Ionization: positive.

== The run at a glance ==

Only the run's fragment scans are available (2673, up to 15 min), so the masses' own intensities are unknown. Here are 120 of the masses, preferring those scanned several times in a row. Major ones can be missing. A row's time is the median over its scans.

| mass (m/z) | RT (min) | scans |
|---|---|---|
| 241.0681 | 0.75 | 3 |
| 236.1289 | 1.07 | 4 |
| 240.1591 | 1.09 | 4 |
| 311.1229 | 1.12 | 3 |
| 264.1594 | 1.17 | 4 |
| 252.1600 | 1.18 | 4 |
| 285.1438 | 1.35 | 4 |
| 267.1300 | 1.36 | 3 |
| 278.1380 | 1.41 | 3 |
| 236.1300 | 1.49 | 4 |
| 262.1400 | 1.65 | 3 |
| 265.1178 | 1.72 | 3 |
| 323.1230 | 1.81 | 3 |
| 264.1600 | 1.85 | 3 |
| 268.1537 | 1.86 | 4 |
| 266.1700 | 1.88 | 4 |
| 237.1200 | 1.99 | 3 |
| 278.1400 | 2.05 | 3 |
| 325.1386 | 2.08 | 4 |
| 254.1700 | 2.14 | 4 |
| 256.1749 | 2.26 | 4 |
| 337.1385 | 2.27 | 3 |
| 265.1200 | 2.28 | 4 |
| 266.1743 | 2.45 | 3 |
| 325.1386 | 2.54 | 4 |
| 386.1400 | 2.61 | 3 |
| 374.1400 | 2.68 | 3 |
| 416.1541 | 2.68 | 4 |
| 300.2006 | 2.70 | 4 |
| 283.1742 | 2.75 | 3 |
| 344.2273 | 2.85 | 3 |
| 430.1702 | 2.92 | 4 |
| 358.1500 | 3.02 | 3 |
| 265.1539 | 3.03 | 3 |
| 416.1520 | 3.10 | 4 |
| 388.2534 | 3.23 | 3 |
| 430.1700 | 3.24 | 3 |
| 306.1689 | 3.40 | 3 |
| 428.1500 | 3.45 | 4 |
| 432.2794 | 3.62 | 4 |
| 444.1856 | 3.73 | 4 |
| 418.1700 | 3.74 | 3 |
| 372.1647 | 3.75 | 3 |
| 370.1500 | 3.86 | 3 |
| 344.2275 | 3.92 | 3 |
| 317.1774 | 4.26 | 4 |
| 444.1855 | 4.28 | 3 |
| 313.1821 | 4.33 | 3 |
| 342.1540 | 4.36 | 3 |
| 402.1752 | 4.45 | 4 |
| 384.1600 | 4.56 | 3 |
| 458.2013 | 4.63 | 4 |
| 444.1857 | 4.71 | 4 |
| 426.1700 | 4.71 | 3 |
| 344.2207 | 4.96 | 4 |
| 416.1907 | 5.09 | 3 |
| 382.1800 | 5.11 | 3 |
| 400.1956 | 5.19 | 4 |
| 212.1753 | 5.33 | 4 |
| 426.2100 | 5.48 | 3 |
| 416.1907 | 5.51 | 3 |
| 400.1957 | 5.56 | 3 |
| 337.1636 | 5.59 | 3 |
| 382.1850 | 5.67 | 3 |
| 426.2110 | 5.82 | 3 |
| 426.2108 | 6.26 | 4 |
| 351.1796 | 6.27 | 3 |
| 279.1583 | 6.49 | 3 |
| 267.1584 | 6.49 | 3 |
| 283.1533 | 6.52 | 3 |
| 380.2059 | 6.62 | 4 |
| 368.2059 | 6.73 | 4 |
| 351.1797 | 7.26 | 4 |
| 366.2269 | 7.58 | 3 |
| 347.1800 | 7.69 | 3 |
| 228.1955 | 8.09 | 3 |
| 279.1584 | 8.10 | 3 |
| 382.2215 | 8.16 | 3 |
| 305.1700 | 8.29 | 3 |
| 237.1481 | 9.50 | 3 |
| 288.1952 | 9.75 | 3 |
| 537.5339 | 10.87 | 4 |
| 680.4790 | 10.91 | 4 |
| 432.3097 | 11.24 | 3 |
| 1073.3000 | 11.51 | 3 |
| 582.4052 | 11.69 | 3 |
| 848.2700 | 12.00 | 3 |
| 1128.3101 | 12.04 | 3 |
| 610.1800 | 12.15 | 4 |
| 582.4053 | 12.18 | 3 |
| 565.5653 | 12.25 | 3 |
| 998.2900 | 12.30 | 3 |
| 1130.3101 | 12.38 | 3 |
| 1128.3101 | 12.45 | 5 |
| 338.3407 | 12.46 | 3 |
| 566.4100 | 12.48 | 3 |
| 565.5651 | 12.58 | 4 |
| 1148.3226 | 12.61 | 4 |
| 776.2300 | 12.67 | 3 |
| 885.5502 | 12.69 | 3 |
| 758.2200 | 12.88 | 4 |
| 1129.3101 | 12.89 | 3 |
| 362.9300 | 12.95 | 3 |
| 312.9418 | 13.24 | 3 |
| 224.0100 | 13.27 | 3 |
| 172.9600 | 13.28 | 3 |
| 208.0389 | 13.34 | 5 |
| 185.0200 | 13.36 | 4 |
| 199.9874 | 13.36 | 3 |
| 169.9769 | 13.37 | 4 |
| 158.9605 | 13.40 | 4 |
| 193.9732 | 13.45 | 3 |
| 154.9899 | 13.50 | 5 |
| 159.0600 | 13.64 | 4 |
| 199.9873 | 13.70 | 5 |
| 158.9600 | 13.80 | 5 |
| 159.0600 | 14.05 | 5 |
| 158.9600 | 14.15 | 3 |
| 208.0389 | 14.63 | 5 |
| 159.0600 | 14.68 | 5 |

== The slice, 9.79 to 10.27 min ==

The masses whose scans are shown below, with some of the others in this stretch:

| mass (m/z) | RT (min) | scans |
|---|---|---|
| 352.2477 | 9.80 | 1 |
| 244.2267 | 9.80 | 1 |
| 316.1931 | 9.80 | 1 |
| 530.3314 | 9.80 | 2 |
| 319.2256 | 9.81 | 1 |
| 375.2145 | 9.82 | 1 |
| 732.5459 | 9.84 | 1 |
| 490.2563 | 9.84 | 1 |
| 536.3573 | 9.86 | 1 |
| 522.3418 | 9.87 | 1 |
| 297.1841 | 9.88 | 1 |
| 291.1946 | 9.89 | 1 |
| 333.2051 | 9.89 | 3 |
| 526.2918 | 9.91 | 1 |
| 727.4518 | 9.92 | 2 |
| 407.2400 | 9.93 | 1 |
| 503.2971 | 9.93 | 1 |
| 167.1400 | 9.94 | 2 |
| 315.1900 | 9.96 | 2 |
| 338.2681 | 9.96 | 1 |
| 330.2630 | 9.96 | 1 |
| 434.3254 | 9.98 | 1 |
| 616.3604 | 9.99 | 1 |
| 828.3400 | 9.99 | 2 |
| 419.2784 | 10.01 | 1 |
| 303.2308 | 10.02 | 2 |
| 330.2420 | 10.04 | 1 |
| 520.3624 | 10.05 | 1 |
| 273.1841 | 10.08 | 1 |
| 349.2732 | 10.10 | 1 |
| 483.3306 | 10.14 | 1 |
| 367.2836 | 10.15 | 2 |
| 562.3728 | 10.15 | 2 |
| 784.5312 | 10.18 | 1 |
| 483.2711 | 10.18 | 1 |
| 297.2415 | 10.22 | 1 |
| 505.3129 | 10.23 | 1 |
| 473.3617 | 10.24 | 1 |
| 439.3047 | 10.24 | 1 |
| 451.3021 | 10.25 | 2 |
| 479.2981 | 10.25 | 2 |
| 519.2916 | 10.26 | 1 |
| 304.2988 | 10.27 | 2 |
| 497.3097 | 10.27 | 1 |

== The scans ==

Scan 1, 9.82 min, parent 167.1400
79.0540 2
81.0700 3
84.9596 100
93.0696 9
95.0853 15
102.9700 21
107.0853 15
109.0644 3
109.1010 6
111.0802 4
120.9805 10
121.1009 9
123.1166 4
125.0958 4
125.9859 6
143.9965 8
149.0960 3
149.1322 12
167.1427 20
Ion formula probably C11H19O+. Much of the strong signal is not assigned to this ion.

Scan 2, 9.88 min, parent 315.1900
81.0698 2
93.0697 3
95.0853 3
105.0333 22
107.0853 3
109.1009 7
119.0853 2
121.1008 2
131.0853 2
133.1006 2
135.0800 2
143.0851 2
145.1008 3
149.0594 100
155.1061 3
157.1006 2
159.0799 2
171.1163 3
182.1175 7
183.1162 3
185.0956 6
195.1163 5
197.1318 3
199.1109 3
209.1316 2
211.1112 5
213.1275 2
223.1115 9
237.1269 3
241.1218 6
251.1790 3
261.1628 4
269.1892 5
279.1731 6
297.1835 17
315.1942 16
Probably not a sample metabolite as such: calcium adduct ion, CaC15H33NOS+.

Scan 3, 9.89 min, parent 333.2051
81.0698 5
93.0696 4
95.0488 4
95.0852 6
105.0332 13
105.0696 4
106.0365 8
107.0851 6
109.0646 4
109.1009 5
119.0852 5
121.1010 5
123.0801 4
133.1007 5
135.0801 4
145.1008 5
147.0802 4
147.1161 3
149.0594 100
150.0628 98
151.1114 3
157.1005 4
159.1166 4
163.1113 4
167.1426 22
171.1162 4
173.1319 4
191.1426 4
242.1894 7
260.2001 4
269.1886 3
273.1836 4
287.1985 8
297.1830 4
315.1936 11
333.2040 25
C20H29O4+; most likely C20H28O4 as [M+H]+. No structure assigned.
Peaks: m/z 81.0698 C6H9+; m/z 93.0696 C7H9+; m/z 95.0852 C7H11+; m/z 105.0332 C7H5O+; m/z 105.0696 C8H9+; m/z 107.0851 C8H11+; m/z 109.1009 C8H13+; m/z 119.0852 C9H11+; m/z 123.0801 C8H11O+; m/z 149.0594 C9H9O2+; m/z 159.1166 C12H15+; m/z 167.1426 C11H19O+; m/z 191.1426 C13H19O+; m/z 273.1836 C18H25O2+ (loss of C2H4O2); m/z 287.1985 C19H27O2+ (loss of CH2O2); m/z 315.1936 C20H27O3+ (loss of H2O); m/z 333.2040 precursor

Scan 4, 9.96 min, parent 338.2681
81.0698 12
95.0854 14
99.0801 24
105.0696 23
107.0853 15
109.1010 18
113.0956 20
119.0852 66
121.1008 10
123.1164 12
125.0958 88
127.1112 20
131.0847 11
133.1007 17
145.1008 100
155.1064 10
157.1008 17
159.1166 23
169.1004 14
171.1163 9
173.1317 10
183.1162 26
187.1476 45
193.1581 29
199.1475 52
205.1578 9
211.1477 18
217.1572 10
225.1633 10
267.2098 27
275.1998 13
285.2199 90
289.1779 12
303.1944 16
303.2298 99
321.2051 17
C20H36NO3+; most likely C20H32O3 as [M+NH4]+. No structure assigned.
Peaks: m/z 81.0698 C6H9+; m/z 95.0854 C7H11+; m/z 99.0801 C6H11O+; m/z 105.0696 C8H9+; m/z 107.0853 C8H11+; m/z 109.1010 C8H13+; m/z 113.0956 C7H13O+; m/z 119.0852 C9H11+; m/z 123.1164 C9H15+; m/z 125.0958 C8H13O+; m/z 127.1112 C8H15O+; m/z 131.0847 C10H11+; m/z 155.1064 C9H15O2+; m/z 157.1008 C12H13+; m/z 159.1166 C12H15+; m/z 169.1004 C13H13+; m/z 171.1163 C13H15+; m/z 173.1317 C13H17+; m/z 183.1162 C14H15+; m/z 193.1581 C13H21O+; m/z 205.1578 C14H21O+; m/z 225.1633 C17H21+; m/z 267.2098 C20H27+; m/z 275.1998 C18H27O2+; m/z 285.2199 C20H29O+ (loss of 2 H2O + NH3); m/z 303.2298 C20H31O2+ (loss of H2O + NH3)

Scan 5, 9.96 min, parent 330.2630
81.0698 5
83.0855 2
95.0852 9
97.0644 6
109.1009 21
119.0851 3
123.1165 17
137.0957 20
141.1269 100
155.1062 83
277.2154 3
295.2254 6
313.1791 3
C18H36NO4+; most likely C18H32O4 as [M+NH4]+. No structure assigned. Likely class: Fatty Acyls.
Peaks: m/z 81.0698 C6H9+; m/z 95.0852 C7H11+; m/z 97.0644 C6H9O+; m/z 109.1009 C8H13+; m/z 123.1165 C9H15+; m/z 137.0957 C9H13O+; m/z 141.1269 C9H17O+; m/z 155.1062 C9H15O2+; m/z 295.2254 C18H31O3+ (loss of H2O + NH3)

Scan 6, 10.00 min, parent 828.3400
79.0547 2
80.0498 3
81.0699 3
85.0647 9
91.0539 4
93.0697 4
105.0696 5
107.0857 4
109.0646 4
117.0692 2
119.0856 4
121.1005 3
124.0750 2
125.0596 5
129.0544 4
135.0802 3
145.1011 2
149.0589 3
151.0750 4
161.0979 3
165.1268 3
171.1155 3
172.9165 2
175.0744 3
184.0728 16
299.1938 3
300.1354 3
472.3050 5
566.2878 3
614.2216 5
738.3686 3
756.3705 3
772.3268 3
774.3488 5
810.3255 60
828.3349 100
Fragments with one fitting formula: 135.0802 C9H11O+, 129.0544 C6H9O3+, 125.0596 C7H9O2+, 119.0856 C9H11+, 109.0646 C7H9O+, 107.0857 C8H11+, 105.0696 C8H9+, 93.0697 C7H9+, 91.0539 C7H7+, 85.0647 C5H9O+, 80.0498 C5H6N+.

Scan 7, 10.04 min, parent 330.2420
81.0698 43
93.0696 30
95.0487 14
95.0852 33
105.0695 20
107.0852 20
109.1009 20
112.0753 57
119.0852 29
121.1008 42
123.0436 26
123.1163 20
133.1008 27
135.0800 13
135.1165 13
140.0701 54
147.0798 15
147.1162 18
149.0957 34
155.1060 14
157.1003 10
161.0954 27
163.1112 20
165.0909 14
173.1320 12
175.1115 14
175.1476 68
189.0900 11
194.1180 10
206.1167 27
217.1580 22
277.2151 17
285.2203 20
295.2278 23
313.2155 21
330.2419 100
Composition C21H32NO2+; not identified further. Likely class: Prenol lipids.
Peaks: m/z 81.0698 C6H9+; m/z 93.0696 C7H9+; m/z 95.0487 C6H7O+; m/z 95.0852 C7H11+; m/z 105.0695 C8H9+; m/z 107.0852 C8H11+; m/z 109.1009 C8H13+; m/z 112.0753 C6H10NO+; m/z 119.0852 C9H11+; m/z 123.0436 C7H7O2+; m/z 123.1163 C9H15+; m/z 135.0800 C9H11O+; m/z 135.1165 C10H15+; m/z 140.0701 C7H10NO2+; m/z 147.0798 C10H11O+; m/z 147.1162 C11H15+; m/z 149.0957 C10H13O+; m/z 155.1060 C9H15O2+; m/z 157.1003 C12H13+; m/z 161.0954 C11H13O+; m/z 163.1112 C11H15O+; m/z 165.0909 C10H13O2+; m/z 173.1320 C13H17+; m/z 175.1115 C12H15O+; m/z 175.1476 C13H19+; m/z 189.0900 C12H13O2+; m/z 194.1180 C11H16NO2+; m/z 206.1167 C12H16NO2+; m/z 217.1580 C15H21O+; m/z 277.2151 C18H29O2+ (loss of C3H3N); m/z 285.2203 C20H29O+ (loss of CH3NO); m/z 295.2278 C21H29N+•; m/z 313.2155 C21H29O2+ (loss of NH3); m/z 330.2419 precursor

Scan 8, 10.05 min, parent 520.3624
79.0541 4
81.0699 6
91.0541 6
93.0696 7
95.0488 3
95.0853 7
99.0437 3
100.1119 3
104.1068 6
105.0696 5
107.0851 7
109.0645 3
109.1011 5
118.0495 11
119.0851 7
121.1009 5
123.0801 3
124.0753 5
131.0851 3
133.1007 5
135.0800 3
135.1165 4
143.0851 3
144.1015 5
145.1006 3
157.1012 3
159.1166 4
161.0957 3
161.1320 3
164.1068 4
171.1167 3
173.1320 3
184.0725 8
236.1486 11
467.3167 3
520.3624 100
Lipid: LDGTS 20:5 (C30H49NO6, [M+H]+). The chain is known only by its carbons and double bonds.
Peaks: m/z 79.0541 C6H7+; m/z 81.0699 C6H9+; m/z 91.0541 C7H7+; m/z 93.0696 C7H9+; m/z 95.0488 C6H7O+; m/z 95.0853 C7H11+; m/z 99.0437 C5H7O2+; m/z 100.1119 C6H14N+; m/z 105.0696 C8H9+; m/z 107.0851 C8H11+; m/z 109.0645 C7H9O+; m/z 109.1011 C8H13+; m/z 118.0495 C4H8NO3+; m/z 119.0851 C9H11+; m/z 123.0801 C8H11O+; m/z 124.0753 C7H10NO+; m/z 131.0851 C10H11+; m/z 135.0800 C9H11O+; m/z 135.1165 C10H15+; m/z 143.0851 C11H11+; m/z 144.1015 C7H14NO2+; m/z 157.1012 C12H13+; m/z 159.1166 C12H15+; m/z 161.0957 C11H13O+; m/z 161.1320 C12H17+; m/z 164.1068 C10H14NO+; m/z 171.1167 C13H15+; m/z 173.1320 C13H17+; m/z 236.1486 C10H22NO5+; m/z 520.3624 precursor

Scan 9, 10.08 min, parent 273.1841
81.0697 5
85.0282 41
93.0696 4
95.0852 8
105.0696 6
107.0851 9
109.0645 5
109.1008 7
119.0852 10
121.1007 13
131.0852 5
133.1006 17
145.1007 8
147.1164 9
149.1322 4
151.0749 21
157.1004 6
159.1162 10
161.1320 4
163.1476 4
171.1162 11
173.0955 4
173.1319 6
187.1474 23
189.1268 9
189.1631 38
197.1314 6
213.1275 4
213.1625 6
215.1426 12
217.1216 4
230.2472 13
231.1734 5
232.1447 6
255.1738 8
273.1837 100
Composition C18H25O2+; not identified further.
Peaks: m/z 81.0697 C6H9+; m/z 85.0282 C4H5O2+; m/z 93.0696 C7H9+; m/z 95.0852 C7H11+; m/z 105.0696 C8H9+; m/z 107.0851 C8H11+; m/z 109.0645 C7H9O+; m/z 109.1008 C8H13+; m/z 119.0852 C9H11+; m/z 131.0852 C10H11+; m/z 147.1164 C11H15+; m/z 149.1322 C11H17+; m/z 151.0749 C9H11O2+; m/z 157.1004 C12H13+; m/z 159.1162 C12H15+; m/z 161.1320 C12H17+; m/z 163.1476 C12H19+; m/z 171.1162 C13H15+; m/z 173.0955 C12H13O+; m/z 173.1319 C13H17+; m/z 187.1474 C14H19+ (loss of C4H6O2); m/z 189.1268 C13H17O+ (loss of C5H8O); m/z 189.1631 C14H21+ (loss of C4H4O2); m/z 197.1314 C15H17+ (loss of C3H8O2); m/z 213.1275 C15H17O+ (loss of C3H8O); m/z 213.1625 C16H21+ (loss of C2H4O2); m/z 215.1426 C15H19O+ (loss of C3H6O); m/z 217.1216 C14H17O2+ (loss of C4H8); m/z 231.1734 C16H23O+ (loss of C2H2O); m/z 232.1447 C15H20O2+•; m/z 255.1738 C18H23O+ (loss of H2O); m/z 273.1837 precursor

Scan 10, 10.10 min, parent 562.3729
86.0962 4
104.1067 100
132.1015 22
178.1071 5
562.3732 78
Ion formula probably C32H52NO7+. Likely class: Glycerolipids.
Peaks: m/z 86.0962 C5H12N+; m/z 104.1067 C5H14NO+; m/z 132.1015 C6H14NO2+; m/z 178.1071 C7H16NO4+; m/z 562.3732 precursor

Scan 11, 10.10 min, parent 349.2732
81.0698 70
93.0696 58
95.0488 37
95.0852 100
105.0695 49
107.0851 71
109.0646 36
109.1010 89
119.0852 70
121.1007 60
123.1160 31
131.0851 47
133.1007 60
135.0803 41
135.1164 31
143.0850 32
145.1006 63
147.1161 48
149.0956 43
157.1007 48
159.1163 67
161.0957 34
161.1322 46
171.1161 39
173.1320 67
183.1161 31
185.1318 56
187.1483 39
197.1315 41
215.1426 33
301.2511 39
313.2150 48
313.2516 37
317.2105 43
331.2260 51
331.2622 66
Composition C22H37O3+; not identified further.
Peaks: m/z 81.0698 C6H9+; m/z 93.0696 C7H9+; m/z 95.0488 C6H7O+; m/z 95.0852 C7H11+; m/z 105.0695 C8H9+; m/z 107.0851 C8H11+; m/z 109.0646 C7H9O+; m/z 109.1010 C8H13+; m/z 119.0852 C9H11+; m/z 123.1160 C9H15+; m/z 131.0851 C10H11+; m/z 135.0803 C9H11O+; m/z 135.1164 C10H15+; m/z 143.0850 C11H11+; m/z 147.1161 C11H15+; m/z 149.0956 C10H13O+; m/z 157.1007 C12H13+; m/z 159.1163 C12H15+; m/z 161.0957 C11H13O+; m/z 161.1322 C12H17+; m/z 171.1161 C13H15+; m/z 173.1320 C13H17+; m/z 183.1161 C14H15+; m/z 185.1318 C14H17+; m/z 187.1483 C14H19+; m/z 301.2511 C21H33O+ (loss of CH4O2); m/z 313.2516 C22H33O+ (loss of 2 H2O); m/z 331.2622 C22H35O2+ (loss of H2O)

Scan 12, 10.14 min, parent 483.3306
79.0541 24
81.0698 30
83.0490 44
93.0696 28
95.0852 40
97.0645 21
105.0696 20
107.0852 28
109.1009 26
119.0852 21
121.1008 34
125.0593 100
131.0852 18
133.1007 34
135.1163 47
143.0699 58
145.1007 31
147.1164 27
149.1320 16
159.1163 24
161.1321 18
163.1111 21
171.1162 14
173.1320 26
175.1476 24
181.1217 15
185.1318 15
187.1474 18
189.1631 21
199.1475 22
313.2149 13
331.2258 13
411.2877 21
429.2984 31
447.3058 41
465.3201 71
Composition C27H47O7+; not identified further.
Peaks: m/z 79.0541 C6H7+; m/z 81.0698 C6H9+; m/z 83.0490 C5H7O+; m/z 93.0696 C7H9+; m/z 95.0852 C7H11+; m/z 97.0645 C6H9O+; m/z 105.0696 C8H9+; m/z 107.0852 C8H11+; m/z 109.1009 C8H13+; m/z 119.0852 C9H11+; m/z 125.0593 C7H9O2+; m/z 131.0852 C10H11+; m/z 135.1163 C10H15+; m/z 143.0699 C7H11O3+; m/z 147.1164 C11H15+; m/z 149.1320 C11H17+; m/z 159.1163 C12H15+; m/z 161.1321 C12H17+; m/z 163.1111 C11H15O+; m/z 171.1162 C13H15+; m/z 173.1320 C13H17+; m/z 175.1476 C13H19+; m/z 181.1217 C11H17O2+; m/z 185.1318 C14H17+; m/z 187.1474 C14H19+; m/z 189.1631 C14H21+; m/z 199.1475 C15H19+; m/z 411.2877 C27H39O3+; m/z 429.2984 C27H41O4+ (loss of 3 H2O); m/z 465.3201 C27H45O6+ (loss of H2O)

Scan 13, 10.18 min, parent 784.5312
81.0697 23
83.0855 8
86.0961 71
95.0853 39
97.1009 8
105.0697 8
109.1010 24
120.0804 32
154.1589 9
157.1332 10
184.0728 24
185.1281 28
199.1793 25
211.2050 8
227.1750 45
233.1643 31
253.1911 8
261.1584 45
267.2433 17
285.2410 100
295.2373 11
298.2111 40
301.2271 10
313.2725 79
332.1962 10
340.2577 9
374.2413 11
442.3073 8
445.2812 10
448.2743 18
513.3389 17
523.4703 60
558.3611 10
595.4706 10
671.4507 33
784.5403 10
Fragments with one fitting formula: 157.1332 C8H17N2O+, 154.1589 C10H20N+, 120.0804 C8H10N+, 109.1010 C8H13+, 105.0697 C8H9+, 97.1009 C7H13+, 95.0853 C7H11+, 86.0961 C5H12N+, 83.0855 C6H11+, 81.0697 C6H9+. Often a marker: 120.0804 (phenylalanine immonium); isomers are possible.

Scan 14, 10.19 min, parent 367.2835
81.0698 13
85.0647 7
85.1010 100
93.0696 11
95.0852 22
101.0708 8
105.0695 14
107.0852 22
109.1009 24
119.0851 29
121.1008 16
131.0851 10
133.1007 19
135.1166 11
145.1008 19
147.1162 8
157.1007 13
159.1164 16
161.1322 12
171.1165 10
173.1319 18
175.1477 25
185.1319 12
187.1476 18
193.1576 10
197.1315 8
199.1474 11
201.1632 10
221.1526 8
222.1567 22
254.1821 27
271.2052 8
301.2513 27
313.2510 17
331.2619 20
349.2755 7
Composition C22H39O4+; not identified further.
Peaks: m/z 81.0698 C6H9+; m/z 85.0647 C5H9O+; m/z 85.1010 C6H13+; m/z 93.0696 C7H9+; m/z 95.0852 C7H11+; m/z 105.0695 C8H9+; m/z 107.0852 C8H11+; m/z 109.1009 C8H13+; m/z 119.0851 C9H11+; m/z 131.0851 C10H11+; m/z 135.1166 C10H15+; m/z 147.1162 C11H15+; m/z 157.1007 C12H13+; m/z 159.1164 C12H15+; m/z 161.1322 C12H17+; m/z 171.1165 C13H15+; m/z 173.1319 C13H17+; m/z 175.1477 C13H19+; m/z 185.1319 C14H17+; m/z 187.1476 C14H19+; m/z 193.1576 C13H21O+; m/z 197.1315 C15H17+; m/z 199.1474 C15H19+; m/z 201.1632 C15H21+; m/z 221.1526 C14H21O2+; m/z 271.2052 C19H27O+; m/z 301.2513 C21H33O+; m/z 313.2510 C22H33O+ (loss of 3 H2O); m/z 331.2619 C22H35O2+ (loss of 2 H2O)

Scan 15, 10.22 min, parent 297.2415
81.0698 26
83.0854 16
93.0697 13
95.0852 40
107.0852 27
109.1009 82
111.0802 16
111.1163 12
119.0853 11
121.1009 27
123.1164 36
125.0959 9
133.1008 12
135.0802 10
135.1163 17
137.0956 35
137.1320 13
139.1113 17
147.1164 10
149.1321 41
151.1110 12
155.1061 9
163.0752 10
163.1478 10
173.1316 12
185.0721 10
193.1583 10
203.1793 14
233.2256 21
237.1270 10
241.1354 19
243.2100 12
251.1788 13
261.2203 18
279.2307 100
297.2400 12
Composition C18H33O3+; not identified further.
Peaks: m/z 81.0698 C6H9+; m/z 83.0854 C6H11+; m/z 93.0697 C7H9+; m/z 95.0852 C7H11+; m/z 107.0852 C8H11+; m/z 109.1009 C8H13+; m/z 111.0802 C7H11O+; m/z 111.1163 C8H15+; m/z 119.0853 C9H11+; m/z 123.1164 C9H15+; m/z 125.0959 C8H13O+; m/z 135.0802 C9H11O+; m/z 135.1163 C10H15+; m/z 137.0956 C9H13O+; m/z 137.1320 C10H17+; m/z 139.1113 C9H15O+; m/z 147.1164 C11H15+; m/z 149.1321 C11H17+; m/z 151.1110 C10H15O+; m/z 155.1061 C9H15O2+; m/z 163.1478 C12H19+; m/z 193.1583 C13H21O+; m/z 203.1793 C15H23+; m/z 233.2256 C17H29+ (loss of CH2O2 + H2O); m/z 243.2100 C18H27+ (loss of 3 H2O); m/z 261.2203 C18H29O+ (loss of 2 H2O); m/z 279.2307 C18H31O2+ (loss of H2O); m/z 297.2400 precursor

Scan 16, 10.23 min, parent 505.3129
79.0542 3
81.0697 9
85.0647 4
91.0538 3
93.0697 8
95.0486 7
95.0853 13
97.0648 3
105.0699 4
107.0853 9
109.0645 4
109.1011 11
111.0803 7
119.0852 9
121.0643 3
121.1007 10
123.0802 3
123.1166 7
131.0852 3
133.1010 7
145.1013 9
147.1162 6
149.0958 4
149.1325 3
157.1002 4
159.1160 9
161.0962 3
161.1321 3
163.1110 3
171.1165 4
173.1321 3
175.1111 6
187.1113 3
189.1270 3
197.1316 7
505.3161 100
Formula only (level 4): C29H44O7, [M+H]+.
Peaks: m/z 79.0542 C6H7+; m/z 81.0697 C6H9+; m/z 85.0647 C5H9O+; m/z 91.0538 C7H7+; m/z 93.0697 C7H9+; m/z 95.0486 C6H7O+; m/z 95.0853 C7H11+; m/z 97.0648 C6H9O+; m/z 105.0699 C8H9+; m/z 107.0853 C8H11+; m/z 109.0645 C7H9O+; m/z 109.1011 C8H13+; m/z 111.0803 C7H11O+; m/z 119.0852 C9H11+; m/z 121.0643 C8H9O+; m/z 123.0802 C8H11O+; m/z 123.1166 C9H15+; m/z 131.0852 C10H11+; m/z 147.1162 C11H15+; m/z 149.0958 C10H13O+; m/z 149.1325 C11H17+; m/z 157.1002 C12H13+; m/z 159.1160 C12H15+; m/z 161.0962 C11H13O+; m/z 161.1321 C12H17+; m/z 163.1110 C11H15O+; m/z 171.1165 C13H15+; m/z 173.1321 C13H17+; m/z 175.1111 C12H15O+; m/z 187.1113 C13H15O+; m/z 189.1270 C13H17O+; m/z 197.1316 C15H17+; m/z 505.3161 precursor

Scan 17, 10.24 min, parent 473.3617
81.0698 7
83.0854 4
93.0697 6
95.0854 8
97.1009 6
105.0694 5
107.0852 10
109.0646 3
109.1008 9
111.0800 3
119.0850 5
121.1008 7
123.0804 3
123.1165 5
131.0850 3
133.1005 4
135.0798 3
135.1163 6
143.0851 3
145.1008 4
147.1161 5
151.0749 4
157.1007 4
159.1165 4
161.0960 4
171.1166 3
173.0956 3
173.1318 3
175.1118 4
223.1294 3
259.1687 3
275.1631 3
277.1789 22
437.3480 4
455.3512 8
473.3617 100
Composition C30H49O4+; not identified further.
Peaks: m/z 81.0698 C6H9+; m/z 83.0854 C6H11+; m/z 93.0697 C7H9+; m/z 95.0854 C7H11+; m/z 97.1009 C7H13+; m/z 105.0694 C8H9+; m/z 107.0852 C8H11+; m/z 109.0646 C7H9O+; m/z 109.1008 C8H13+; m/z 111.0800 C7H11O+; m/z 119.0850 C9H11+; m/z 123.0804 C8H11O+; m/z 123.1165 C9H15+; m/z 131.0850 C10H11+; m/z 135.0798 C9H11O+; m/z 135.1163 C10H15+; m/z 143.0851 C11H11+; m/z 147.1161 C11H15+; m/z 151.0749 C9H11O2+; m/z 157.1007 C12H13+; m/z 159.1165 C12H15+; m/z 161.0960 C11H13O+; m/z 171.1166 C13H15+; m/z 173.0956 C12H13O+; m/z 173.1318 C13H17+; m/z 175.1118 C12H15O+; m/z 259.1687 C17H23O2+; m/z 275.1631 C17H23O3+; m/z 277.1789 C17H25O3+; m/z 455.3512 C30H47O3+ (loss of H2O); m/z 473.3617 precursor

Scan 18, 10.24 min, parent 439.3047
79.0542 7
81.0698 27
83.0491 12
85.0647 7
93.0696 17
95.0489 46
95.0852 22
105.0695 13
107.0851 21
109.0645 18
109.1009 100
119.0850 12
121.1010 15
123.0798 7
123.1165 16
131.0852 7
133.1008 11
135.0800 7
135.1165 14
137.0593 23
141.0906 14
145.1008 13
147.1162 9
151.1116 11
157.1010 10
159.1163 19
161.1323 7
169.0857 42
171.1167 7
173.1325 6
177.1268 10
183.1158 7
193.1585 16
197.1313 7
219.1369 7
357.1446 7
C25H43O6+; most likely C25H42O6 as [M+H]+. No structure assigned.
Peaks: m/z 79.0542 C6H7+; m/z 81.0698 C6H9+; m/z 83.0491 C5H7O+; m/z 85.0647 C5H9O+; m/z 93.0696 C7H9+; m/z 95.0489 C6H7O+; m/z 95.0852 C7H11+; m/z 105.0695 C8H9+; m/z 107.0851 C8H11+; m/z 109.0645 C7H9O+; m/z 109.1009 C8H13+; m/z 119.0850 C9H11+; m/z 123.0798 C8H11O+; m/z 123.1165 C9H15+; m/z 131.0852 C10H11+; m/z 135.0800 C9H11O+; m/z 135.1165 C10H15+; m/z 137.0593 C8H9O2+; m/z 141.0906 C8H13O2+; m/z 147.1162 C11H15+; m/z 151.1116 C10H15O+; m/z 157.1010 C12H13+; m/z 159.1163 C12H15+; m/z 161.1323 C12H17+; m/z 169.0857 C9H13O3+; m/z 171.1167 C13H15+; m/z 173.1325 C13H17+; m/z 177.1268 C12H17O+; m/z 183.1158 C14H15+; m/z 193.1585 C13H21O+; m/z 197.1313 C15H17+; m/z 219.1369 C14H19O2+

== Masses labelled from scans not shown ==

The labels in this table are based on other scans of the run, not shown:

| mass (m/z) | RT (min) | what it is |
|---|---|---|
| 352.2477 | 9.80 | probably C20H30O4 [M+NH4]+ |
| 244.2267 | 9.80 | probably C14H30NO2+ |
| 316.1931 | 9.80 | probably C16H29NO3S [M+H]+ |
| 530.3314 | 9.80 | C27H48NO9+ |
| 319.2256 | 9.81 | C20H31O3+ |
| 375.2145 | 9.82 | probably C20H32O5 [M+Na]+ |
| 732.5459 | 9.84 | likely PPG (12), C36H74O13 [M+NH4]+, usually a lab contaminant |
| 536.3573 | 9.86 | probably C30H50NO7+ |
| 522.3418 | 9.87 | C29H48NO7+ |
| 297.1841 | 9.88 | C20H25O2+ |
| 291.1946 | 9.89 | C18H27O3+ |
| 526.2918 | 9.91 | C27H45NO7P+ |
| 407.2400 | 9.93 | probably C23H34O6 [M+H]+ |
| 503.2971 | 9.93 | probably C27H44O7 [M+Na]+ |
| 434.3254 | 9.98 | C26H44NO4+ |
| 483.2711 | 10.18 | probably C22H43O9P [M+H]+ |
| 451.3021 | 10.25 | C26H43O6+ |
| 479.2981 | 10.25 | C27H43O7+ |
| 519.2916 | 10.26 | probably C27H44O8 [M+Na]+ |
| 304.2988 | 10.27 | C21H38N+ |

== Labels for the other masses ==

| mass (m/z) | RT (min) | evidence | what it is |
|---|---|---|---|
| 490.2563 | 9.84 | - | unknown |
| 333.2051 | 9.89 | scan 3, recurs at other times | probably C20H28O4 [M+H]+ (perhaps background, or a peak's tail) |
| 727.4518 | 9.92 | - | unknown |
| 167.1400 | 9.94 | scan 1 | tentatively C11H19O+ (the spectrum may be mixed) |
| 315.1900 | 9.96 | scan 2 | probably a calcium adduct ion |
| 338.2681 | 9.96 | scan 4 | probably C20H32O3 [M+NH4]+ |
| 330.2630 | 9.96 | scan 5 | probably C18H32O4 [M+NH4]+ |
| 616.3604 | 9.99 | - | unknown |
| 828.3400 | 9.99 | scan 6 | unknown |
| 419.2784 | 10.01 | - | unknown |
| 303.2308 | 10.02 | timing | probably [M+H-H2O]+ of the molecule that gives 338.2681 (C20H32O3) |
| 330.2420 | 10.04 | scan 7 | C21H32NO2+ |
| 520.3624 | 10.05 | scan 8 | LDGTS 20:5, C30H49NO6 [M+H]+ |
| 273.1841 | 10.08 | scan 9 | C18H25O2+ |
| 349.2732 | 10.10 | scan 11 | C22H37O3+ |
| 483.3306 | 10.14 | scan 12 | C27H47O7+ |
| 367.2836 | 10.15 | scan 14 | C22H39O4+ |
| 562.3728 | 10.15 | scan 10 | tentatively C32H52NO7+ |
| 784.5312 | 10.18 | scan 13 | unknown |
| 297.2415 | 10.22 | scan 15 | C18H33O3+ |
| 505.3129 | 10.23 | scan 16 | probably C29H44O7 [M+H]+ |
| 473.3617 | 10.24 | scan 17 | C30H49O4+ |
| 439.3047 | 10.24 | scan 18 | probably C25H42O6 [M+H]+ |
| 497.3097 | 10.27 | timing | probably [M+H]+ of the molecule that gives 519.2916 (C27H44O8) |

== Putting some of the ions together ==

- At 9.96 min, 2 masses probably come from one molecule, C20H32O3: 338.2681 [M+NH4]+ and 303.2308 [M+H-H2O]+.
- At 10.26 min, 2 masses probably come from one molecule, C27H44O8: 519.2916 [M+Na]+ and 497.3097 [M+H]+.